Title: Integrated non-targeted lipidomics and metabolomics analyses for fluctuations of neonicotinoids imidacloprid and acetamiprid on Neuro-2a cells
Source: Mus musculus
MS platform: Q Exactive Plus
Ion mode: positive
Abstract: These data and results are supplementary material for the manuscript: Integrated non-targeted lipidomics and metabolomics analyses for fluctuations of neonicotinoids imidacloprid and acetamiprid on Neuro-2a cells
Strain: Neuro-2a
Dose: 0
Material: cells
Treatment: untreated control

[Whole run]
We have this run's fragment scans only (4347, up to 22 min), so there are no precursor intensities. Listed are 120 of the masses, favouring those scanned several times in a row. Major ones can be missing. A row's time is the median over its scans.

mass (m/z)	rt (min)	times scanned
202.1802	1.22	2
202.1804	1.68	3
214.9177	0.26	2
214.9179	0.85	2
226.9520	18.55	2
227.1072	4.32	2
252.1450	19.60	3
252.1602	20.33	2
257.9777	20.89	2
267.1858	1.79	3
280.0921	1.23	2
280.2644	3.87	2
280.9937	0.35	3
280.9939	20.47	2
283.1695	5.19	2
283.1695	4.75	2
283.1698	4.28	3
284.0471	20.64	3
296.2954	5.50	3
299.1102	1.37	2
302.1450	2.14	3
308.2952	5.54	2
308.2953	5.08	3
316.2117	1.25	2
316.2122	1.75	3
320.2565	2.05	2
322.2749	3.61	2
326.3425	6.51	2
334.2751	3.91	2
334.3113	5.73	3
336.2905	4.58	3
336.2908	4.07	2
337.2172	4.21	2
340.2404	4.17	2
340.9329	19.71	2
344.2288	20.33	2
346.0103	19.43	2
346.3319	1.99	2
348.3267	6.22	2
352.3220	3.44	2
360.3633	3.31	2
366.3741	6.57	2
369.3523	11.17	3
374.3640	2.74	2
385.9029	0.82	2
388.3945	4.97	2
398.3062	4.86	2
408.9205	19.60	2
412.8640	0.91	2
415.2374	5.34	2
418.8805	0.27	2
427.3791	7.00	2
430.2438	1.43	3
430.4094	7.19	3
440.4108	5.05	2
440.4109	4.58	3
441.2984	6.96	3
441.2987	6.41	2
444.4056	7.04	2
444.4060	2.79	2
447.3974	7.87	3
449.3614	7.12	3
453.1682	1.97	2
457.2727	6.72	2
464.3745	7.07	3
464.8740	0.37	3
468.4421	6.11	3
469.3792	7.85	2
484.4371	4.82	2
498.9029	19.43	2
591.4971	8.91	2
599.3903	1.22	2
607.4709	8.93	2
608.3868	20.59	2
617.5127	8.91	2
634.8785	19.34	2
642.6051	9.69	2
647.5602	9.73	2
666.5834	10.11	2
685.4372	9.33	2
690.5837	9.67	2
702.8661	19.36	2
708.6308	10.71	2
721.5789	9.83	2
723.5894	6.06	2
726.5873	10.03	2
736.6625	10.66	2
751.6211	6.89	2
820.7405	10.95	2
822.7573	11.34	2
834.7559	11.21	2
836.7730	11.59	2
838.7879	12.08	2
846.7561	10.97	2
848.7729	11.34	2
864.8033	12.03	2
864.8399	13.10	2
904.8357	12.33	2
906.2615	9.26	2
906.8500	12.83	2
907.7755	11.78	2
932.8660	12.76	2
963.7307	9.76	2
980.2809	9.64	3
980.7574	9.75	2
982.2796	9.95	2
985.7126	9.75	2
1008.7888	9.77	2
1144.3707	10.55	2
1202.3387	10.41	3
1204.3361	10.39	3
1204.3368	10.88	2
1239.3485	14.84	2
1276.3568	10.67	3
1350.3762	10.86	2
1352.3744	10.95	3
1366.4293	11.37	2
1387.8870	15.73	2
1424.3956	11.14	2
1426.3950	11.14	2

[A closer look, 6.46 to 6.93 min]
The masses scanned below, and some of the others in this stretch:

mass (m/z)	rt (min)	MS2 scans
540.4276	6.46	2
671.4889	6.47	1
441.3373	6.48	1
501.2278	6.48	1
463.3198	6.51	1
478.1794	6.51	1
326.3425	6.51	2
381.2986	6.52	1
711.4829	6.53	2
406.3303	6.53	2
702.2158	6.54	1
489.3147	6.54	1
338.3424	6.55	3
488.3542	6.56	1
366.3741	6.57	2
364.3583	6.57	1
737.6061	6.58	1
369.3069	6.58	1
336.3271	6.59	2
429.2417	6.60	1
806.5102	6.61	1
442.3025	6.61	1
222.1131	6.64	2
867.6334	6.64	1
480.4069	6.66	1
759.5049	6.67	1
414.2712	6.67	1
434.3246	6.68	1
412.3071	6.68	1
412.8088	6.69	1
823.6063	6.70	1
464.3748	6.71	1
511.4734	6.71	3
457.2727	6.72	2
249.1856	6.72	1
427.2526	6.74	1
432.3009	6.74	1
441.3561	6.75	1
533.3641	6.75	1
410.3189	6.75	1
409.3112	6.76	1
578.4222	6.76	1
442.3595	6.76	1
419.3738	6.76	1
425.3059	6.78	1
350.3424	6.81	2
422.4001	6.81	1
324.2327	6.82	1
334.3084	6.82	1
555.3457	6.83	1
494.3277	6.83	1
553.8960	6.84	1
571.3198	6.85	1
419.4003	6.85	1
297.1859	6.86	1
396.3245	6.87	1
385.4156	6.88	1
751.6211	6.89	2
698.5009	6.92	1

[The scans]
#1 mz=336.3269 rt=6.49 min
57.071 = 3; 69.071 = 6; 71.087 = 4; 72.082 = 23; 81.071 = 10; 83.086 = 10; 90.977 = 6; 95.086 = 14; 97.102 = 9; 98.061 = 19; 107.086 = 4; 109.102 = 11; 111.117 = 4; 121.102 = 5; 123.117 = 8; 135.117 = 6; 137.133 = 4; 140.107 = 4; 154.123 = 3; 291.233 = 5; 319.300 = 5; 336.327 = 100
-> Ion C22H42NO+, likely [M+H]+ of C22H41NO; structure open.
Peaks:
- 336.327 precursor
- 319.300 C22H39O+ loss of NH3
- 154.123 C9H16NO+
- 140.107 C8H14NO+
- 137.133 C10H17+
- 135.117 C10H15+
- 121.102 C9H13+
- 111.117 C8H15+
- 109.102 C8H13+
- 107.086 C8H11+
- 98.061 C5H8NO+
- 97.102 C7H13+
- 95.086 C7H11+
- 83.086 C6H11+
- 81.071 C6H9+
- 72.082 C4H10N+
- 71.087 C5H11+
- 69.071 C5H9+
- 57.071 C4H9+

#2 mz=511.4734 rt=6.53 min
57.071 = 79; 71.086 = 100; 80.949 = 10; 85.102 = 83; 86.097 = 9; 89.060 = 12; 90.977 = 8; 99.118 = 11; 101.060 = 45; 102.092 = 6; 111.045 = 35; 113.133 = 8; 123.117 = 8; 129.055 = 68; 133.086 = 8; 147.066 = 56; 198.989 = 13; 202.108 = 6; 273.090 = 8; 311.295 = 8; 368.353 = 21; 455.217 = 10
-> Composition C32H63O4+; not identified further.
Peaks:
- 311.295 C20H39O2+
- 147.066 C6H11O4+
- 129.055 C6H9O3+
- 113.133 C8H17+
- 111.045 C6H7O2+
- 101.060 C5H9O2+
- 99.118 C7H15+
- 85.102 C6H13+
- 71.086 C5H11+
- 57.071 C4H9+

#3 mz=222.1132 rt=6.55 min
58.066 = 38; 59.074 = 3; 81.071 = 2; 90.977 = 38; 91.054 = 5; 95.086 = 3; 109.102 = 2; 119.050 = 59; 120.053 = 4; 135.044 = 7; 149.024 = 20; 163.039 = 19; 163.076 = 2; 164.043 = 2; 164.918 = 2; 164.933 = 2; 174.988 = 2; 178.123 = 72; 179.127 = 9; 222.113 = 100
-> Composition C12H16NO3+; not identified further.
Possible structures for C12H16NO3 [M]+ (probability):
- C[N+](C)(C)CC(=O)c1ccc(C(=O)O)cc1 (in silico) 0.09
- C[N+](C)(C)C(C(=O)O)C(=O)c1ccccc1 (in silico) 0.07
- something else 0.84
Peaks:
- 222.113 precursor
- 178.123 C11H16NO+ loss of CO2
- 163.039 C9H7O3+ loss of C3H9N
- 149.024 C8H5O3+ loss of C4H11N
- 135.044 C8H7O2+ loss of C4H9NO
- 119.050 C8H7O+
- 91.054 C7H7+
- 58.066 C3H8N+

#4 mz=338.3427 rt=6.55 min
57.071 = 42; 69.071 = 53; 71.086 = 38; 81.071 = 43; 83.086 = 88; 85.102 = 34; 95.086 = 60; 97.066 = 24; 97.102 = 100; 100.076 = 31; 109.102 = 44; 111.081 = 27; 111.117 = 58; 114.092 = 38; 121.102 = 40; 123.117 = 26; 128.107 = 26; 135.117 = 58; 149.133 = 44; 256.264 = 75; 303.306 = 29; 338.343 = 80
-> Composition C22H44NO+; not identified further.
Peaks:
- 338.343 precursor
- 303.306 C22H39+ loss of H2O + NH3
- 256.264 C16H34NO+ loss of C6H10
- 149.133 C11H17+
- 135.117 C10H15+
- 128.107 C7H14NO+
- 121.102 C9H13+
- 114.092 C6H12NO+
- 111.117 C8H15+
- 111.081 C7H11O+
- 109.102 C8H13+
- 100.076 C5H10NO+
- 97.102 C7H13+
- 97.066 C6H9O+
- 95.086 C7H11+
- 85.102 C6H13+
- 83.086 C6H11+
- 81.071 C6H9+
- 71.086 C5H11+
- 69.071 C5H9+
- 57.071 C4H9+

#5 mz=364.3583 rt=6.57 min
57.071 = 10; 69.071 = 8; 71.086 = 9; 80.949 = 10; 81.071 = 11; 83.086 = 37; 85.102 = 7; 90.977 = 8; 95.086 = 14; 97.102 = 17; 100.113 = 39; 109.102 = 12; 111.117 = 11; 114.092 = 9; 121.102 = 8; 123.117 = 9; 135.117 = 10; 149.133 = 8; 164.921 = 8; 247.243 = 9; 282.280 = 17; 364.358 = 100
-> Ion C24H46NO+, likely [M+H]+ of C24H45NO; structure open.
Peaks:
- 364.358 precursor
- 282.280 C18H36NO+ loss of C6H10
- 247.243 C18H31+
- 149.133 C11H17+
- 135.117 C10H15+
- 121.102 C9H13+
- 114.092 C6H12NO+
- 111.117 C8H15+
- 109.102 C8H13+
- 100.113 C6H14N+
- 97.102 C7H13+
- 95.086 C7H11+
- 85.102 C6H13+
- 83.086 C6H11+
- 81.071 C6H9+
- 71.086 C5H11+
- 69.071 C5H9+
- 57.071 C4H9+

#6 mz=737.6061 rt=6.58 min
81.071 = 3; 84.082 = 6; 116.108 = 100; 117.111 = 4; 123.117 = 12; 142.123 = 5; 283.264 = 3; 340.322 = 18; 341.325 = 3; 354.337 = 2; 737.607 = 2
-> Fragments with one fitting formula: 116.108 C6H14NO+, 84.082 C5H10N+. Tentative formulas, best first: C43H81N2O7+ 0.44.

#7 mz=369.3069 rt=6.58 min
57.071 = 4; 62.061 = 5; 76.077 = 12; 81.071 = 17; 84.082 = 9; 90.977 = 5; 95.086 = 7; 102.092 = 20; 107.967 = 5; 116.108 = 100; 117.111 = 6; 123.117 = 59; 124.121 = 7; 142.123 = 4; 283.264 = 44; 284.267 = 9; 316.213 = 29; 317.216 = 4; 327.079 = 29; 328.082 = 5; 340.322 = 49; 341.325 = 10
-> Fragments with one fitting formula: 116.108 C6H14NO+, 102.092 C5H12NO+, 95.086 C7H11+, 84.082 C5H10N+, 81.071 C6H9+, 76.077 C3H10NO+, 62.061 C2H8NO+.

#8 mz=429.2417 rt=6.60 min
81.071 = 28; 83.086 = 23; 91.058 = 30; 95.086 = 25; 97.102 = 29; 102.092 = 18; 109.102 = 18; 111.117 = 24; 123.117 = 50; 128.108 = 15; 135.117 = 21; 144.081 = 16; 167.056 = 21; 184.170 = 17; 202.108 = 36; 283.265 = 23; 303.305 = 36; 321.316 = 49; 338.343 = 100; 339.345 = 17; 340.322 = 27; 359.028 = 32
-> Fragments with one fitting formula: 144.081 C10H10N+, 135.117 C10H15+, 128.108 C7H14NO+, 111.117 C8H15+, 109.102 C8H13+, 102.092 C5H12NO+, 97.102 C7H13+, 95.086 C7H11+, 83.086 C6H11+, 81.071 C6H9+.

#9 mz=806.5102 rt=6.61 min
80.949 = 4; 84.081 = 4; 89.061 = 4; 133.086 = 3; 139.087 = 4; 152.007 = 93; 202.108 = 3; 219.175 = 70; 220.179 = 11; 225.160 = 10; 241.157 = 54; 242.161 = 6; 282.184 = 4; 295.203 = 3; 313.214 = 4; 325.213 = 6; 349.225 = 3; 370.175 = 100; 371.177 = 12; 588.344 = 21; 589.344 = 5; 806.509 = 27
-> Tentatively Irganox 3114, CC(C)(C)c1cc(Cn2c(=O)n(Cc3cc(C(C)(C)C)c(O)c(C(C)(C)C)c3)c(=O)n(Cc3cc(C(C)(C)C)c(O)c(C(C)(C)C)c3)c2=O)cc(C(C)(C)C)c1O (C48H69N3O6, [M+Na]+).
Possible structures for C48H69N3O6 [M+Na]+ (probability):
- Irganox 3114, CC(C)(C)c1cc(Cn2c(=O)n(Cc3cc(C(C)(C)C)c(O)c(C(C)(C)C)c3)c(=O)n(Cc3cc(C(C)(C)C)c(O)c(C(C)(C)C)c3)c2=O)cc(C(C)(C)C)c1O 0.67
- something else 0.33
Peaks:
- 806.509 precursor
- 589.344 C37H46N2NaO3+
- 370.175 C18H25N3NaO4+
- 325.213 C17H29N2O4+
- 313.214 C16H29N2O4+
- 225.160 C12H21N2O2+
- 219.175 C15H23O+
- 152.007 C3H3N3NaO3+

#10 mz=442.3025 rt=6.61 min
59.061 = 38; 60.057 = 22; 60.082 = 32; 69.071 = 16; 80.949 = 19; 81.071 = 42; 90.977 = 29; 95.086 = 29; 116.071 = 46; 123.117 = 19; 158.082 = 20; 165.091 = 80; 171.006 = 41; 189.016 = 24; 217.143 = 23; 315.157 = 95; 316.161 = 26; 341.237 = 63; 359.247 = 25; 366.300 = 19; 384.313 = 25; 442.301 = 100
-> Best ion formula, uncertain: C26H42NaO4+. What was isolated is the M+1 isotope of that ion.

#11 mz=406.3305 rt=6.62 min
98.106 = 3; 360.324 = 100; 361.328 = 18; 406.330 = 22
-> Best ion formula, uncertain: C23H45NNaO3+. This scan alone may not settle the call.
Peaks:
- 406.330 precursor
- 360.324 C22H43NNaO+ loss of CH2O2

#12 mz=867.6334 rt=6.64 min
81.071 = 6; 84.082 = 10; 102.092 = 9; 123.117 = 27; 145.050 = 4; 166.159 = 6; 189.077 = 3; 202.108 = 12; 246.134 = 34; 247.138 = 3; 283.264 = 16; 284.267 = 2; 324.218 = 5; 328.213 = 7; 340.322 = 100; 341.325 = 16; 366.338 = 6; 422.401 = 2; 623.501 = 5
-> Fragments with one fitting formula: 166.159 C11H20N+, 102.092 C5H12NO+, 84.082 C5H10N+, 81.071 C6H9+.

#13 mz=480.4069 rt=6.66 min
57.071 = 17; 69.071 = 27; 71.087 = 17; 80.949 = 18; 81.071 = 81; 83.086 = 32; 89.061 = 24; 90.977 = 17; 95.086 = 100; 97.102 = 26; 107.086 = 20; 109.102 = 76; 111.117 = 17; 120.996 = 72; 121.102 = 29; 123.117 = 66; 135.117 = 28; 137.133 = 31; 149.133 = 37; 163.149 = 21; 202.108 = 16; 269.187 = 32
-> Best ion formula, uncertain: C29H54NO4+. The call may need more than this one scan.
Peaks:
- 202.108 C9H16NO4+
- 163.149 C12H19+
- 149.133 C11H17+
- 137.133 C10H17+
- 135.117 C10H15+
- 121.102 C9H13+
- 111.117 C8H15+
- 109.102 C8H13+
- 107.086 C8H11+
- 97.102 C7H13+
- 95.086 C7H11+
- 83.086 C6H11+
- 81.071 C6H9+
- 71.087 C5H11+
- 69.071 C5H9+
- 57.071 C4H9+

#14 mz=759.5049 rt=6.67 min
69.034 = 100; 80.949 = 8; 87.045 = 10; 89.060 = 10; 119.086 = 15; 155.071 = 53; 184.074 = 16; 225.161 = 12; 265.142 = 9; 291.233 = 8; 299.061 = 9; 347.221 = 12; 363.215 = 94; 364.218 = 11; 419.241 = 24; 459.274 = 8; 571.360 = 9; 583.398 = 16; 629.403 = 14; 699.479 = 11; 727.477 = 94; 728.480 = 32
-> Fragments with one fitting formula: 119.086 C9H11+, 89.060 C4H9O2+, 87.045 C4H7O2+, 69.034 C4H5O+.

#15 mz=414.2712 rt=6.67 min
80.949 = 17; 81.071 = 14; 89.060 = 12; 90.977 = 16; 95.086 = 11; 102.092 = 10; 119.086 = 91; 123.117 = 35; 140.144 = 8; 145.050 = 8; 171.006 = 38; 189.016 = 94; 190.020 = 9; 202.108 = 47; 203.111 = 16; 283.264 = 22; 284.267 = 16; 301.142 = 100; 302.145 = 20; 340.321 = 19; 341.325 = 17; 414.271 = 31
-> Fragments with one fitting formula: 140.144 C9H18N+, 119.086 C9H11+, 102.092 C5H12NO+, 95.086 C7H11+, 89.060 C4H9O2+, 81.071 C6H9+.

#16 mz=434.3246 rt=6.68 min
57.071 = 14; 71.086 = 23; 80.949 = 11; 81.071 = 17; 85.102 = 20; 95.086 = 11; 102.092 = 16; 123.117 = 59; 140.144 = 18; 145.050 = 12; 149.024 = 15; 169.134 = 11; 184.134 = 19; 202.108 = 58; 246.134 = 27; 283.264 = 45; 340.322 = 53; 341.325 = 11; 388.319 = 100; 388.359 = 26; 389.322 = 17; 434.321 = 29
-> Fragments with one fitting formula: 140.144 C9H18N+, 102.092 C5H12NO+, 95.086 C7H11+, 85.102 C6H13+, 81.071 C6H9+, 71.086 C5H11+, 57.071 C4H9+.

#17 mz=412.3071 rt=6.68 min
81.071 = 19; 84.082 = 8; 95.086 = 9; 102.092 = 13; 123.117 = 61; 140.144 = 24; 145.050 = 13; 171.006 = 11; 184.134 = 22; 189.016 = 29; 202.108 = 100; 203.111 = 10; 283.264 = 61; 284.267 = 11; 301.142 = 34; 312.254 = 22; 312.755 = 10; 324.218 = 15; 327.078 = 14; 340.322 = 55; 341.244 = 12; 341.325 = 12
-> Best ion formula, uncertain: C23H42NO5+. The call may need more than this one scan.
Peaks:
- 340.322 C21H42NO2+ loss of C2O3
- 324.218 C18H30NO4+ loss of C5H12O
- 312.254 C18H34NO3+
- 283.264 C18H35O2+
- 202.108 C9H16NO4+
- 184.134 C10H18NO2+
- 145.050 C6H9O4+
- 95.086 C7H11+
- 81.071 C6H9+

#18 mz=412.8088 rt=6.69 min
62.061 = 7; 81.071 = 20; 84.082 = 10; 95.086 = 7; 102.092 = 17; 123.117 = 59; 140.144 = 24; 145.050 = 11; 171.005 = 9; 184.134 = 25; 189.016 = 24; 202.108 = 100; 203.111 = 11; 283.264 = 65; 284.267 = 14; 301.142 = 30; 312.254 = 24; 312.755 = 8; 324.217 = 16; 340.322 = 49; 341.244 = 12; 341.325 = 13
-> Fragments with one fitting formula: 140.144 C9H18N+, 102.092 C5H12NO+, 95.086 C7H11+, 84.082 C5H10N+, 81.071 C6H9+, 62.061 C2H8NO+.

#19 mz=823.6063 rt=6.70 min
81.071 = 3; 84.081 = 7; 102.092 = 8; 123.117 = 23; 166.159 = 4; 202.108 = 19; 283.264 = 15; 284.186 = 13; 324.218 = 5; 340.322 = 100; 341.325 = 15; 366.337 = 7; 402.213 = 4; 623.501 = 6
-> Fragments with one fitting formula: 102.092 C5H12NO+, 84.081 C5H10N+.

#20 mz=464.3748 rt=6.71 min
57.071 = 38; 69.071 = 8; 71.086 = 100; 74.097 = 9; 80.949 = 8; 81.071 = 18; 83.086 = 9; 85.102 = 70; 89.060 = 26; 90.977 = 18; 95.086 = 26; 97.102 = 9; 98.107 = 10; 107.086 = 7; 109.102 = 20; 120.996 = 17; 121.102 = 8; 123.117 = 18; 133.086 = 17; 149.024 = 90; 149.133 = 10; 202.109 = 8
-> Best ion formula, uncertain: C28H50NO4+.
Peaks:
- 202.109 C9H16NO4+
- 149.133 C11H17+
- 149.024 C8H5O3+
- 121.102 C9H13+
- 109.102 C8H13+
- 107.086 C8H11+
- 97.102 C7H13+
- 95.086 C7H11+
- 85.102 C6H13+
- 83.086 C6H11+
- 81.071 C6H9+
- 71.086 C5H11+
- 69.071 C5H9+
- 57.071 C4H9+

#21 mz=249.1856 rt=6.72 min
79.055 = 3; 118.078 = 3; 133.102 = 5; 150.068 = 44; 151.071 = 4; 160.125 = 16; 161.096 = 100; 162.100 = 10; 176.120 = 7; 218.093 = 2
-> Ion C16H25O2+, likely [M+H]+ of C16H24O2; structure open.
Peaks:
- 161.096 C11H13O+ loss of C5H12O
- 160.125 C12H16+•
- 150.068 C9H10O2+•
- 133.102 C10H13+

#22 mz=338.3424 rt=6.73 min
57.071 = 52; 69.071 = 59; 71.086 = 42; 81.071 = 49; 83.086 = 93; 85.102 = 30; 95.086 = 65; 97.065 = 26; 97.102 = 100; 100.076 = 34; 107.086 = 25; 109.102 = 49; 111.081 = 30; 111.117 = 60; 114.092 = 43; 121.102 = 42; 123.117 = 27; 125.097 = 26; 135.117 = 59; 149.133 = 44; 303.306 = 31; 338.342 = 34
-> Composition C22H44NO+; not identified further.
Peaks:
- 338.342 precursor
- 303.306 C22H39+ loss of H2O + NH3
- 149.133 C11H17+
- 135.117 C10H15+
- 125.097 C8H13O+
- 121.102 C9H13+
- 114.092 C6H12NO+
- 111.117 C8H15+
- 111.081 C7H11O+
- 109.102 C8H13+
- 107.086 C8H11+
- 100.076 C5H10NO+
- 97.102 C7H13+
- 97.065 C6H9O+
- 95.086 C7H11+
- 85.102 C6H13+
- 83.086 C6H11+
- 81.071 C6H9+
- 71.086 C5H11+
- 69.071 C5H9+
- 57.071 C4H9+

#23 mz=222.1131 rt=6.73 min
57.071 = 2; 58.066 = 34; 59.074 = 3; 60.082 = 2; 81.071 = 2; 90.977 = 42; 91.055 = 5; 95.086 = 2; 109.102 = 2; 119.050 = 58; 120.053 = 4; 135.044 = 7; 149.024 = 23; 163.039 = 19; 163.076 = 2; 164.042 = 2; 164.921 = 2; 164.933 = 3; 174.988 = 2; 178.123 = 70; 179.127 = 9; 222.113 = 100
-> Composition C12H16NO3+; not identified further.
Possible structures for C12H16NO3 [M]+ (probability):
- C[N+](C)(C)CC(=O)c1ccc(C(=O)O)cc1 (in silico) 0.09
- C[N+](C)(C)C(C(=O)O)C(=O)c1ccccc1 (in silico) 0.07
- something else 0.84
Peaks:
- 222.113 precursor
- 178.123 C11H16NO+ loss of CO2
- 163.039 C9H7O3+ loss of C3H9N
- 149.024 C8H5O3+ loss of C4H11N
- 135.044 C8H7O2+ loss of C4H9NO
- 119.050 C8H7O+
- 91.055 C7H7+
- 58.066 C3H8N+

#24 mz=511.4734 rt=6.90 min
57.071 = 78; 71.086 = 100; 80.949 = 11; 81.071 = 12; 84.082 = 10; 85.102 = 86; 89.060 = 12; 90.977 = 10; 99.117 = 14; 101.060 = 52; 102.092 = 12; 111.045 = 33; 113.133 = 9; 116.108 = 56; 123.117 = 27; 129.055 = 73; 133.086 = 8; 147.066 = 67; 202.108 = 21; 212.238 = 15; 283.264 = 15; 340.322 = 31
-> Composition C32H63O4+; not identified further.
Peaks:
- 283.264 C18H35O2+
- 147.066 C6H11O4+
- 129.055 C6H9O3+
- 113.133 C8H17+
- 111.045 C6H7O2+
- 101.060 C5H9O2+
- 99.117 C7H15+
- 85.102 C6H13+
- 81.071 C6H9+
- 71.086 C5H11+
- 57.071 C4H9+

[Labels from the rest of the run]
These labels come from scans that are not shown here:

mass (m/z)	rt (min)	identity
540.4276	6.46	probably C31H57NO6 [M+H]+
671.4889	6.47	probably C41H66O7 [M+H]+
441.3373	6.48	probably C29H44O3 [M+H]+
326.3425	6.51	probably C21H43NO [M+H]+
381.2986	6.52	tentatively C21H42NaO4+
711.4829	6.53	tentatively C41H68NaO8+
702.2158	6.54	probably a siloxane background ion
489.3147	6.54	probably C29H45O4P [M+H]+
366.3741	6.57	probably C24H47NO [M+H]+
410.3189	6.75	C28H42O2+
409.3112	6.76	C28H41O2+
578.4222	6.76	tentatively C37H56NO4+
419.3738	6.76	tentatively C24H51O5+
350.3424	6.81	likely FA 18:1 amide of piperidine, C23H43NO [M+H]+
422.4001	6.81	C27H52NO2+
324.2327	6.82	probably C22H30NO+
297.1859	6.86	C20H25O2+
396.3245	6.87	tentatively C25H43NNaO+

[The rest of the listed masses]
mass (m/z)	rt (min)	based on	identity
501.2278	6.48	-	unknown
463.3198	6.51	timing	probably [M+Na]+ of the molecule that gives 441.3373 (C29H44O3)
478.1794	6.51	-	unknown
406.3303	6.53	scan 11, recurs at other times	tentatively C23H45NNaO3+ (perhaps background, or a peak's tail)
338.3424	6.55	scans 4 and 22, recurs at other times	C22H44NO+ (perhaps background, or a peak's tail)
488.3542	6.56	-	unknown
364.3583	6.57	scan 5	probably C24H45NO [M+H]+
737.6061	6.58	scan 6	unknown
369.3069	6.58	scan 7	unknown
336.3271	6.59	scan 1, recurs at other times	probably C22H41NO [M+H]+ (perhaps background, or a peak's tail)
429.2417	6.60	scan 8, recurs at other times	unknown (perhaps background, or a peak's tail)
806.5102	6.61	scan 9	tentatively Irganox 3114, C48H69N3O6 [M+Na]+, usually a lab contaminant
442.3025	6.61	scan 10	perhaps an isotope peak of C26H42NaO4+
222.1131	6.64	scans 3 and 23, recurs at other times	C12H16NO3+ (perhaps background, or a peak's tail)
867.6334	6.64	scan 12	unknown
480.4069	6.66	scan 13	tentatively C29H54NO4+
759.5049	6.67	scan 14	unknown
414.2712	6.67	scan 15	unknown
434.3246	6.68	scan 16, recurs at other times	unknown (perhaps background, or a peak's tail)
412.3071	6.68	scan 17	tentatively C23H42NO5+
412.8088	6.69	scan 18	unknown
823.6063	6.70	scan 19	unknown
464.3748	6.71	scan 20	tentatively C28H50NO4+
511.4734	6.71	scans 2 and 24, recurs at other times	C32H63O4+ (perhaps background, or a peak's tail)
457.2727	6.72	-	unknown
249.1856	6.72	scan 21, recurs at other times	probably C16H24O2 [M+H]+ (perhaps background, or a peak's tail)
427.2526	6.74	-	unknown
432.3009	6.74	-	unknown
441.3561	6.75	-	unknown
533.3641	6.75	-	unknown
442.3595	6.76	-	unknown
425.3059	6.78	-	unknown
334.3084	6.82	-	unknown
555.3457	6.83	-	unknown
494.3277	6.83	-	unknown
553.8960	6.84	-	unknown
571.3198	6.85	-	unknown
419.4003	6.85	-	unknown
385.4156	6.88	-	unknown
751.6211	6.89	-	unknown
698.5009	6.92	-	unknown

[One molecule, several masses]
- At 6.48 min, 2 masses probably come from one molecule, C29H44O3: 441.3373 [M+H]+ and 463.3198 [M+Na]+.